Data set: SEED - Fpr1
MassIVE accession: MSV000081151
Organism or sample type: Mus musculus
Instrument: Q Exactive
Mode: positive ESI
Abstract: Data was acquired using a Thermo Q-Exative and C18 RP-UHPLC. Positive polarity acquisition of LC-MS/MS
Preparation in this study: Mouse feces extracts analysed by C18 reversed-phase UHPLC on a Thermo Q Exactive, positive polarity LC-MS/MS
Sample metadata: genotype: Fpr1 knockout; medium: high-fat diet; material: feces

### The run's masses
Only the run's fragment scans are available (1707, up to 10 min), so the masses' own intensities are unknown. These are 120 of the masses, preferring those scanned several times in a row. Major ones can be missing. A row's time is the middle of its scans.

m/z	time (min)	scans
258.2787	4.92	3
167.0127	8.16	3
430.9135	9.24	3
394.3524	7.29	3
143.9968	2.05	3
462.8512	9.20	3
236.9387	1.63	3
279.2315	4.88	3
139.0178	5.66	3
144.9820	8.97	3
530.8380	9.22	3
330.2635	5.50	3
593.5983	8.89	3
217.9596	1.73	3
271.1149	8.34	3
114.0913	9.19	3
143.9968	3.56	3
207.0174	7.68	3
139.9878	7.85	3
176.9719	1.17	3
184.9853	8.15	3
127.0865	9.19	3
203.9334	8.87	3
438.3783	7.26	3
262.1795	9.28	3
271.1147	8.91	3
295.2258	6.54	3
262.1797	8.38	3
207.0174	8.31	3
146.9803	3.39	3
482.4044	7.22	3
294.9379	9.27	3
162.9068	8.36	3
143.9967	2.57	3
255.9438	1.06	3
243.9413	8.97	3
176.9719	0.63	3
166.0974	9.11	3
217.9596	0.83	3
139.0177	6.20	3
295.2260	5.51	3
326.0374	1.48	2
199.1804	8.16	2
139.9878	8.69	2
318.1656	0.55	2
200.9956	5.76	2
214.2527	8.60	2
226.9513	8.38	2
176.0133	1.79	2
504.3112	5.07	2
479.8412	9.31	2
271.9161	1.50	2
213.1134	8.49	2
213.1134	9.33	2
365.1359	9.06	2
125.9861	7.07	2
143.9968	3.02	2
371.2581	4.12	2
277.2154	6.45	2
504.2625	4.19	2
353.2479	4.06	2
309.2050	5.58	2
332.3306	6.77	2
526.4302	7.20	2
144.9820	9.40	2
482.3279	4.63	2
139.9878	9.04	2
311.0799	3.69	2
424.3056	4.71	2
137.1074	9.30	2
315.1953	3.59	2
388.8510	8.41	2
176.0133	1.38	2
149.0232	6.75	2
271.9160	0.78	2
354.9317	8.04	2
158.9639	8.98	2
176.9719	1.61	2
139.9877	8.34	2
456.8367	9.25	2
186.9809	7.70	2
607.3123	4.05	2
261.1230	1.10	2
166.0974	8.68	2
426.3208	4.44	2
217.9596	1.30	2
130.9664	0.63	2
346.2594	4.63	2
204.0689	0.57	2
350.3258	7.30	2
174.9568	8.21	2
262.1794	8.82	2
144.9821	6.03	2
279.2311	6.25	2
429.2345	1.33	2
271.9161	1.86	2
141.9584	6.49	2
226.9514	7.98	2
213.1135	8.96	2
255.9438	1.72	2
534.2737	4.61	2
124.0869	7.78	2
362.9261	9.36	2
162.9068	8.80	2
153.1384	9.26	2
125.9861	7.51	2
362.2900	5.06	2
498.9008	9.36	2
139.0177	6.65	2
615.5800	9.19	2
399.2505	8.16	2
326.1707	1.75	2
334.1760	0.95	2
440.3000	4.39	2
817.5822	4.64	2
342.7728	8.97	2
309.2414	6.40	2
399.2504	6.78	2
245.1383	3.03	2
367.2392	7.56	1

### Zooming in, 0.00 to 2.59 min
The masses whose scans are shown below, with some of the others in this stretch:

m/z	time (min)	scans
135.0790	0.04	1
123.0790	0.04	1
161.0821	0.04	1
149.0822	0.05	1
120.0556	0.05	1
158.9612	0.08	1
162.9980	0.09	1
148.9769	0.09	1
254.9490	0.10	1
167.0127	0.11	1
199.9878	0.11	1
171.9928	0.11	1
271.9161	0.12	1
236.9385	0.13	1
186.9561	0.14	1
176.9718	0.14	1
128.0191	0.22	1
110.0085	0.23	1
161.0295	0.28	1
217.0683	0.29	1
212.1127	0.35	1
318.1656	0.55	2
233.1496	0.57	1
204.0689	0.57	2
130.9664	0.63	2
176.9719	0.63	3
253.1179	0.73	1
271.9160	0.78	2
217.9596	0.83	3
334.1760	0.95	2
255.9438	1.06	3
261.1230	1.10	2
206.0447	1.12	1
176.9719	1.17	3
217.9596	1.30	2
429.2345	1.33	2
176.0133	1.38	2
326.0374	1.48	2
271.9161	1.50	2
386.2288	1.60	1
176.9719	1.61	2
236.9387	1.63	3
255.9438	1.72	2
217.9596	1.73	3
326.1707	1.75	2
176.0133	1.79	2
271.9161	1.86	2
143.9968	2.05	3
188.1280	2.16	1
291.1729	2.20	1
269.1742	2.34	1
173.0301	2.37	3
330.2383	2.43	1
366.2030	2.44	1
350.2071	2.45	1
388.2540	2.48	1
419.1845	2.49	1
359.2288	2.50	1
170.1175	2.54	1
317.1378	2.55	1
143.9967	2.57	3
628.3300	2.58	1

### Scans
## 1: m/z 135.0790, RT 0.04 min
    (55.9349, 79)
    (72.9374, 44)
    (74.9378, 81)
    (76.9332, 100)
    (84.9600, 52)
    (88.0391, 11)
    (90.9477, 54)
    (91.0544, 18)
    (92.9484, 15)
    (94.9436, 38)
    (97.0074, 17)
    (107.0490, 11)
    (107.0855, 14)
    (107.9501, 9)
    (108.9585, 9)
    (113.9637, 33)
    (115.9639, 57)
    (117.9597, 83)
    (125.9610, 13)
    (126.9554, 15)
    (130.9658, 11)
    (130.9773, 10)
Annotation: Likely inorganic or metal-containing ion. Estimated probability 0.80.

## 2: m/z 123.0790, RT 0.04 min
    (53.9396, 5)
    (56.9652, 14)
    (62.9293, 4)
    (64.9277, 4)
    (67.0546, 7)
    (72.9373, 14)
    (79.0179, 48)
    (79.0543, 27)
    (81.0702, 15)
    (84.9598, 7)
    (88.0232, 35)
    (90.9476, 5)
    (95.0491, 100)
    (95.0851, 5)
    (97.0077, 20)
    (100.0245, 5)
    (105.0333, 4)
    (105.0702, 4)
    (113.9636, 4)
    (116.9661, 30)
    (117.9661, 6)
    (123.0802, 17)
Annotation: Likely formula C8H10O ([M+H]+, ion C8H11O+). Estimated probability 0.76.
Peak assignments: m/z 67.0546 C5H7+ (C3H4O lost); m/z 79.0179 C5H3O+ (C3H8 lost); m/z 79.0543 C6H7+ (C2H4O lost); m/z 81.0702 C6H9+ (C2H2O lost); m/z 95.0491 C6H7O+ (C2H4 lost); m/z 95.0851 C7H11+ (CO lost); m/z 123.0802 precursor
Possible structures for C8H10O [M+H]+ (probability): 7% 3-methylbenzyl alcohol, Cc1cccc(CO)c1; 4% 2-Methylbenzyl alcohol, Cc1ccccc1CO; 4% 3-methyl-8-oxabicyclo[3.2.1]octa-2,6-diene, CC1=CC2C=CC(C1)O2; 4% Benzyl methyl ether, COCc1ccccc1; 4% 4-Ethylphenol, CCc1ccc(O)cc1; 77% none of these

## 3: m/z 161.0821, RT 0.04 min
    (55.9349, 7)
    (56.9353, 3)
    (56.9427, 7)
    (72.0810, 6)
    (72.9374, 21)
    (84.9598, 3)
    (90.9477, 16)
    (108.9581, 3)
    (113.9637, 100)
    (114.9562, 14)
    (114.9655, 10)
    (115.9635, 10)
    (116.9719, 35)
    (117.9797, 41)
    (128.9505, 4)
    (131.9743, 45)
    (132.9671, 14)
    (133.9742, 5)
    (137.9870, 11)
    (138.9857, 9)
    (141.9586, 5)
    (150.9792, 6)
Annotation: Likely inorganic or metal-containing ion. Estimated probability 0.80.

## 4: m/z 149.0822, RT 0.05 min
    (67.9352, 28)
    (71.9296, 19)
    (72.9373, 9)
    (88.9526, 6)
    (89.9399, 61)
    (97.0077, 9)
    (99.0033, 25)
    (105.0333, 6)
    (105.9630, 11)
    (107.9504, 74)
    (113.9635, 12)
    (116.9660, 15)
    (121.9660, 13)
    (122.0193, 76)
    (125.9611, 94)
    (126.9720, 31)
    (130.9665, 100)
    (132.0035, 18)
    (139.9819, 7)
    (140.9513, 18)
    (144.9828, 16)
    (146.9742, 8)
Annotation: Likely inorganic or metal-containing ion. Estimated probability 0.80.

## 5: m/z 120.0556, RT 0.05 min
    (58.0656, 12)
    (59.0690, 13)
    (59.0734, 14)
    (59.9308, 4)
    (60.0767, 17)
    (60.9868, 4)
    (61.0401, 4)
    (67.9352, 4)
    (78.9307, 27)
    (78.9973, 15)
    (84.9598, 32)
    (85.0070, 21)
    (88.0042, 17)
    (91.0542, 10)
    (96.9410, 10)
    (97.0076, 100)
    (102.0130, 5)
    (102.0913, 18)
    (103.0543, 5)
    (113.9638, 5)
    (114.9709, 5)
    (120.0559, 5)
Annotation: The ion is C6H6N3+. A better scan would help confirm this.

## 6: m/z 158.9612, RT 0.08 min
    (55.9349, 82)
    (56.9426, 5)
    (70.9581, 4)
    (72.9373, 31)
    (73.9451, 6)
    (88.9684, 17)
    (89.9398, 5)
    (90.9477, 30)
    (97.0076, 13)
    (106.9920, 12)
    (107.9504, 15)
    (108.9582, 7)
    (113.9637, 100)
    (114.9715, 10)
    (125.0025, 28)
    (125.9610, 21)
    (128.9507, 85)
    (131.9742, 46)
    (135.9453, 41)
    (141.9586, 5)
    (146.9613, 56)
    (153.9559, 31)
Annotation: Likely inorganic or metal-containing ion. Estimated probability 0.80.

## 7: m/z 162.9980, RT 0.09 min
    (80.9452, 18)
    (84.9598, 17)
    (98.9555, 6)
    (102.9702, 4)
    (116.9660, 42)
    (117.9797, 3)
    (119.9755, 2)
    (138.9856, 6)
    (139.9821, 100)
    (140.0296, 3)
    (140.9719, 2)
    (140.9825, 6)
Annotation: Likely inorganic or metal-containing ion. Estimated probability 0.80.

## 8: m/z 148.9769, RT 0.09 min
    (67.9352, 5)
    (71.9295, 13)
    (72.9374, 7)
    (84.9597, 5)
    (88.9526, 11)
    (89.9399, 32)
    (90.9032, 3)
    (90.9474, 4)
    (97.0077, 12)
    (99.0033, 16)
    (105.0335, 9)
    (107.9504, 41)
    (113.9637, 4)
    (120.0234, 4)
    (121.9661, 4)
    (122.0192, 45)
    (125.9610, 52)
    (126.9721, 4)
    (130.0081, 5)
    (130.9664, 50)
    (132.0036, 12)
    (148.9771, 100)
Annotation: Likely inorganic or metal-containing ion. Estimated probability 0.80.

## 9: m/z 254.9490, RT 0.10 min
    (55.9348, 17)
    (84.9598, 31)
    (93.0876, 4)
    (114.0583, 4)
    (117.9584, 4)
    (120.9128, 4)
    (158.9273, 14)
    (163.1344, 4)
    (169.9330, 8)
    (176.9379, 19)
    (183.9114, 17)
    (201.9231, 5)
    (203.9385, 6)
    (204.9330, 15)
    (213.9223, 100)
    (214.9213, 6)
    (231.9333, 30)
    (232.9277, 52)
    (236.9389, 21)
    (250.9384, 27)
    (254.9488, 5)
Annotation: Likely inorganic or metal-containing ion. Estimated probability 0.80.

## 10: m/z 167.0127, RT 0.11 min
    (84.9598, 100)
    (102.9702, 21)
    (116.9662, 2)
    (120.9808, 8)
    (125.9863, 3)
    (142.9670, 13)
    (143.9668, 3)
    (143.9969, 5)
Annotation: Reads as calcium adduct ion (CaC5H7N2O2+). Estimated probability 0.86.

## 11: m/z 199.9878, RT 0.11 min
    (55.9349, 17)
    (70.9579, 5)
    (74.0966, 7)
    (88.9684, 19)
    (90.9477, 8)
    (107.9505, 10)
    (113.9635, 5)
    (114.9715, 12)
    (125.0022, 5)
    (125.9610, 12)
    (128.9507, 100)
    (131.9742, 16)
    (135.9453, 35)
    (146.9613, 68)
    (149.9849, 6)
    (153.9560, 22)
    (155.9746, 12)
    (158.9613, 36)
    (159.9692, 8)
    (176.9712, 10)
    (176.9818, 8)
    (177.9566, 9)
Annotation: Likely inorganic or metal-containing ion. Estimated probability 0.80.

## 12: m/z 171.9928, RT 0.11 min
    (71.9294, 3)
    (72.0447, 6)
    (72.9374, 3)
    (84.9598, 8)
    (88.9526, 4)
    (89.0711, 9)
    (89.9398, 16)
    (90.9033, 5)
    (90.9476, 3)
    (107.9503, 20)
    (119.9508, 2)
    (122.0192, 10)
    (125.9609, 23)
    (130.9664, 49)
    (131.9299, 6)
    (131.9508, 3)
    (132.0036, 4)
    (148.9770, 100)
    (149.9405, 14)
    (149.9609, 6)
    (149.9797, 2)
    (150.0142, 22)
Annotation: Likely inorganic or metal-containing ion. Estimated probability 0.80.

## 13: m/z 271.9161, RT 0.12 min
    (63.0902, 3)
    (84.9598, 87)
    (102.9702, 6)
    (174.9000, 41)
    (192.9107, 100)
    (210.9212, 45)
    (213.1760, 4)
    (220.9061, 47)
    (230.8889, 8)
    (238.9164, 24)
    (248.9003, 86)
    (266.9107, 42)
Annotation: Likely inorganic or metal-containing ion. Estimated probability 0.80.

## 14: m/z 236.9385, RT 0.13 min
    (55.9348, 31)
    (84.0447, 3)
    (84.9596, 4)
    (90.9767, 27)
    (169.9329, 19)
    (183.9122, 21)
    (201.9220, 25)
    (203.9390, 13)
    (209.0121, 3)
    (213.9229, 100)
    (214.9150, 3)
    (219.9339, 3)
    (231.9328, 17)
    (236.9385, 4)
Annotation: Likely inorganic or metal-containing ion. Estimated probability 0.80.

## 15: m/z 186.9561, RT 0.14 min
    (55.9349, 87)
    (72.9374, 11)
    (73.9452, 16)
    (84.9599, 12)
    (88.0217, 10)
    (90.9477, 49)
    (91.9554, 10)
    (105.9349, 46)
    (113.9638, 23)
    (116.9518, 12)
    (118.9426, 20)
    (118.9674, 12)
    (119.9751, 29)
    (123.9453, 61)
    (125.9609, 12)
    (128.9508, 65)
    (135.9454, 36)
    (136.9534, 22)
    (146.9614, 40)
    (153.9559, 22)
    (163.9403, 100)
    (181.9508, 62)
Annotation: Likely inorganic or metal-containing ion. Estimated probability 0.80.

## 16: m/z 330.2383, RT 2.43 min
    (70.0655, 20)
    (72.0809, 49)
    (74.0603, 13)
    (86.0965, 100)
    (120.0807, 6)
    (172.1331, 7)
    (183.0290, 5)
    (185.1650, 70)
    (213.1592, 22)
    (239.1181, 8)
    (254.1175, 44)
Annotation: Likely formula C16H31N3O4 ([M+H]+, ion C16H32N3O4+). Estimated probability 0.96.
Peak assignments: m/z 70.0655 C4H8N+; m/z 72.0809 C4H10N+; m/z 74.0603 C3H8NO+; m/z 86.0965 C5H12N+; m/z 120.0807 C8H10N+; m/z 172.1331 C9H18NO2+ (C7H14N2O2 lost); m/z 185.1650 C10H21N2O+ (C6H11NO3 lost); m/z 213.1592 C11H21N2O2+ (C5H11NO2 lost)
Possible structures for C16H31N3O4 [M+H]+ (probability): 11% Leu-Val-Val, CC(C)CC(N)C(=O)NC(C(=O)NC(C(=O)O)C(C)C)C(C)C; 5% Ile-Val-Val, CCC(C)C(N)C(=O)NC(C(=O)NC(C(=O)O)C(C)C)C(C)C; 5% Val-Ile-Val, CCC(C)C(NC(=O)C(N)C(C)C)C(=O)NC(C(=O)O)C(C)C; 3% Val-Leu-Val, CC(C)CC(NC(=O)C(N)C(C)C)C(=O)NC(C(=O)O)C(C)C; 76% none of these

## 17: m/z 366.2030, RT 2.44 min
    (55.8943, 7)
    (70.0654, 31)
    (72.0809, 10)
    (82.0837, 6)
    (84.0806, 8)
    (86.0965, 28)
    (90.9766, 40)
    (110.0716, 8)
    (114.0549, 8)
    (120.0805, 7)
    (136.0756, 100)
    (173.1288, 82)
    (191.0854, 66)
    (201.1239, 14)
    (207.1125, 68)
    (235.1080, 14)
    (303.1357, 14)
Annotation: Likely formula C18H27N3O5 ([M+H]+, ion C18H28N3O5+). Estimated probability 0.92.
Peak assignments: m/z 70.0654 C4H8N+; m/z 72.0809 C4H10N+; m/z 84.0806 C5H10N+; m/z 86.0965 C5H12N+; m/z 110.0716 C5H8N3+; m/z 114.0549 C5H8NO2+; m/z 120.0805 C8H10N+; m/z 136.0756 C8H10NO+; m/z 173.1288 C8H17N2O2+ (C10H11NO3 lost); m/z 191.0854 C15H11+; m/z 201.1239 C9H17N2O3+ (C9H11NO2 lost); m/z 207.1125 C11H15N2O2+ (C7H13NO3 lost); m/z 235.1080 C12H15N2O3+ (C6H13NO2 lost)
Possible structures for C18H27N3O5 [M+H]+ (probability): 5% Ala-Tyr-Leu, CC(C)CC(NC(=O)C(Cc1ccc(O)cc1)NC(=O)C(C)N)C(=O)O; 4% Ala-Tyr-Ile, CCC(C)C(NC(=O)C(Cc1ccc(O)cc1)NC(=O)C(C)N)C(=O)O; 4% Tyr-Ala-Leu, CC(C)CC(NC(=O)C(C)NC(=O)C(N)Cc1ccc(O)cc1)C(=O)O; 87% none of these

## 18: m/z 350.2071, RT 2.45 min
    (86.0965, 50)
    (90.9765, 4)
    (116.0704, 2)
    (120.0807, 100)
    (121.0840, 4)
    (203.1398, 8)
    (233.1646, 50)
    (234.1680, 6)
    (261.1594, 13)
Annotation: Tentatively Phe-Ile-Ala, CCC(C)C(NC(=O)C(N)Cc1ccccc1)C(=O)NC(C)C(=O)O or a related isomer (C18H27N3O4, [M+H]+). Estimated probability 0.52.
Peak assignments: m/z 86.0965 C5H12N+; m/z 120.0807 C8H10N+; m/z 203.1398 C9H19N2O3+ (C9H9NO lost); m/z 233.1646 C14H21N2O+ (C4H7NO3 lost); m/z 261.1594 C15H21N2O2+ (C3H7NO2 lost)
Possible structures for C18H27N3O4 [M+H]+ (probability): 7% Phe-Ile-Ala, CCC(C)C(NC(=O)C(N)Cc1ccccc1)C(=O)NC(C)C(=O)O; 6% Leu-Phe-Ala, CC(C)CC(N)C(=O)NC(Cc1ccccc1)C(=O)NC(C)C(=O)O; 4% Ile-Phe-Ala, CCC(C)C(N)C(=O)NC(Cc1ccccc1)C(=O)NC(C)C(=O)O; 3% Phe-Ala-Ile, CCC(C)C(NC(=O)C(C)NC(=O)C(N)Cc1ccccc1)C(=O)O; 80% none of these

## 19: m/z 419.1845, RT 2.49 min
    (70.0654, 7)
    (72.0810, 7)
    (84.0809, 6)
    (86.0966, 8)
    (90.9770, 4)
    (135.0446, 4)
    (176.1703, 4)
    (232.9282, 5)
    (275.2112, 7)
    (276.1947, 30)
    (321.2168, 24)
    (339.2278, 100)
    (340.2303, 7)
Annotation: Ranked ion formulas (unconfirmed): C18H31N2O7S+ 0.53. Under C18H31N2O7S+: fragment formulas: 339.2278 C18H31N2O4+, 321.2168 C18H29N2O3+, 276.1947 C17H26NO2+, 275.2112 C17H27N2O+, 135.0446 C8H7O2+, 86.0966 C5H12N+, 84.0809 C5H10N+, 72.0810 C4H10N+, 70.0654 C4H8N+. Neutral losses: SO3 to 339.2278.

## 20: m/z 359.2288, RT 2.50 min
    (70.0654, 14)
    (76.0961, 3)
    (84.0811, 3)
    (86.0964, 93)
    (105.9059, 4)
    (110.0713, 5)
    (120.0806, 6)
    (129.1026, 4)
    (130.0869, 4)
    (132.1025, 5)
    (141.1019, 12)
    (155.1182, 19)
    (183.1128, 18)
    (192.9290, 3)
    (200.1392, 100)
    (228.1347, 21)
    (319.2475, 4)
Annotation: Tentatively Asn-Ile-Leu, CCC(C)C(NC(=O)C(N)CC(N)=O)C(=O)NC(CC(C)C)C(=O)O or a related isomer (C16H30N4O5, [M+H]+). Estimated probability 0.52.
Peak assignments: m/z 70.0654 C4H8N+; m/z 86.0964 C5H12N+; m/z 110.0713 C5H8N3+; m/z 120.0806 C8H10N+; m/z 132.1025 C6H14NO2+; m/z 141.1019 C7H13N2O+; m/z 155.1182 C8H15N2O+; m/z 183.1128 C9H15N2O2+ (C7H16N2O3 lost); m/z 200.1392 C9H18N3O2+ (C7H13NO3 lost); m/z 228.1347 C10H18N3O3+ (C6H13NO2 lost)

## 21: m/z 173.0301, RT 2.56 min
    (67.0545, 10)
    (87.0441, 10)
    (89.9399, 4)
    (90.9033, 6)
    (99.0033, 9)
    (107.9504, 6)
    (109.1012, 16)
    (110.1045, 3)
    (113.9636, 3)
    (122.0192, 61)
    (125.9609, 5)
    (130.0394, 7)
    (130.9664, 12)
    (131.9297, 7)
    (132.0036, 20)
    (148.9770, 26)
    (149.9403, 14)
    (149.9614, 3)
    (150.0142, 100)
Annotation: Likely inorganic or metal-containing ion. A better scan would help confirm this. Estimated probability 0.78.

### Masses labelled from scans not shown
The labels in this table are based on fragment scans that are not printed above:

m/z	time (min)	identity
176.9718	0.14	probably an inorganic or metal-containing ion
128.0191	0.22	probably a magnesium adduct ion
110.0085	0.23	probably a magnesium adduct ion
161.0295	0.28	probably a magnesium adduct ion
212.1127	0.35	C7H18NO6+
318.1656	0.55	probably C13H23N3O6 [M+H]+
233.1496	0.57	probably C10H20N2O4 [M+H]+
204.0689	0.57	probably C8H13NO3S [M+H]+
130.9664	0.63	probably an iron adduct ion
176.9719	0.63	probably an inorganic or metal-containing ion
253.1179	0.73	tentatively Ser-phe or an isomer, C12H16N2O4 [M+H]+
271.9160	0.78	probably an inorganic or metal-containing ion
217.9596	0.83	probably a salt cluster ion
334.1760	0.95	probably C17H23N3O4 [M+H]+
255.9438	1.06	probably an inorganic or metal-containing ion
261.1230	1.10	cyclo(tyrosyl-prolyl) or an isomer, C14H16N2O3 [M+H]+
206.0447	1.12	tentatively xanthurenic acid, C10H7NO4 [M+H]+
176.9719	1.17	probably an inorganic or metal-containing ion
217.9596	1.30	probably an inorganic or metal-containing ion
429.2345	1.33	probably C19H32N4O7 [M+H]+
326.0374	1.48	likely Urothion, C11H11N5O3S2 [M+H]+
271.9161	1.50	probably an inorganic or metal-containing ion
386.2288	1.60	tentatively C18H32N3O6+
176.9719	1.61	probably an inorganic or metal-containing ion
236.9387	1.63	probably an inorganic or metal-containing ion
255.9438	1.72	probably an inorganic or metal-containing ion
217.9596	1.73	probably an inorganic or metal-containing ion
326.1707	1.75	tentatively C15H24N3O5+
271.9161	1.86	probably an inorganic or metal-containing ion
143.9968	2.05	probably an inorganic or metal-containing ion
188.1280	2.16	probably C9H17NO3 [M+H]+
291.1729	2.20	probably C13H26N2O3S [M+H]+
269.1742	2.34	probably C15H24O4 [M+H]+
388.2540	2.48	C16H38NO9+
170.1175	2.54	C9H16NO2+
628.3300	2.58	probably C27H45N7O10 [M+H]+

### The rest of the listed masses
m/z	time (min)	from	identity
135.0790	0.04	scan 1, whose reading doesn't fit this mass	no label
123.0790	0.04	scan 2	probably C8H10O [M+H]+
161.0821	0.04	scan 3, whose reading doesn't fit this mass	no label
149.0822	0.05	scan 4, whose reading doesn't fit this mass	no label
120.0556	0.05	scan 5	probably C6H6N3+
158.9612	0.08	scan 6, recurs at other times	probably an inorganic or metal-containing ion (perhaps background, or a peak's tail)
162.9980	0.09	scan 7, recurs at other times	probably an inorganic or metal-containing ion (perhaps background, or a peak's tail)
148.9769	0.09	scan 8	probably an inorganic or metal-containing ion
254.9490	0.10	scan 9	probably an inorganic or metal-containing ion
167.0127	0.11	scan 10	probably a calcium adduct ion
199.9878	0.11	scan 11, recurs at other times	probably an inorganic or metal-containing ion (perhaps background, or a peak's tail)
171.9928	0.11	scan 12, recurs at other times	probably an inorganic or metal-containing ion (perhaps background, or a peak's tail)
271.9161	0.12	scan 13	probably an inorganic or metal-containing ion
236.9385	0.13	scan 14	probably an inorganic or metal-containing ion
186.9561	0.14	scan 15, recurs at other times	probably an inorganic or metal-containing ion (perhaps background, or a peak's tail)
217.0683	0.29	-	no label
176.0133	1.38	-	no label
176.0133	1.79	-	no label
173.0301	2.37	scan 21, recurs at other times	probably an inorganic or metal-containing ion (perhaps background, or a peak's tail)
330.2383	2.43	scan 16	probably C16H31N3O4 [M+H]+
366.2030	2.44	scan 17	probably C18H27N3O5 [M+H]+
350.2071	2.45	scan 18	tentatively Phe-Ile-Ala or an isomer, C18H27N3O4 [M+H]+
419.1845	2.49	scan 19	no label
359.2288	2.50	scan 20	tentatively Asn-Ile-Leu or an isomer, C16H30N4O5 [M+H]+
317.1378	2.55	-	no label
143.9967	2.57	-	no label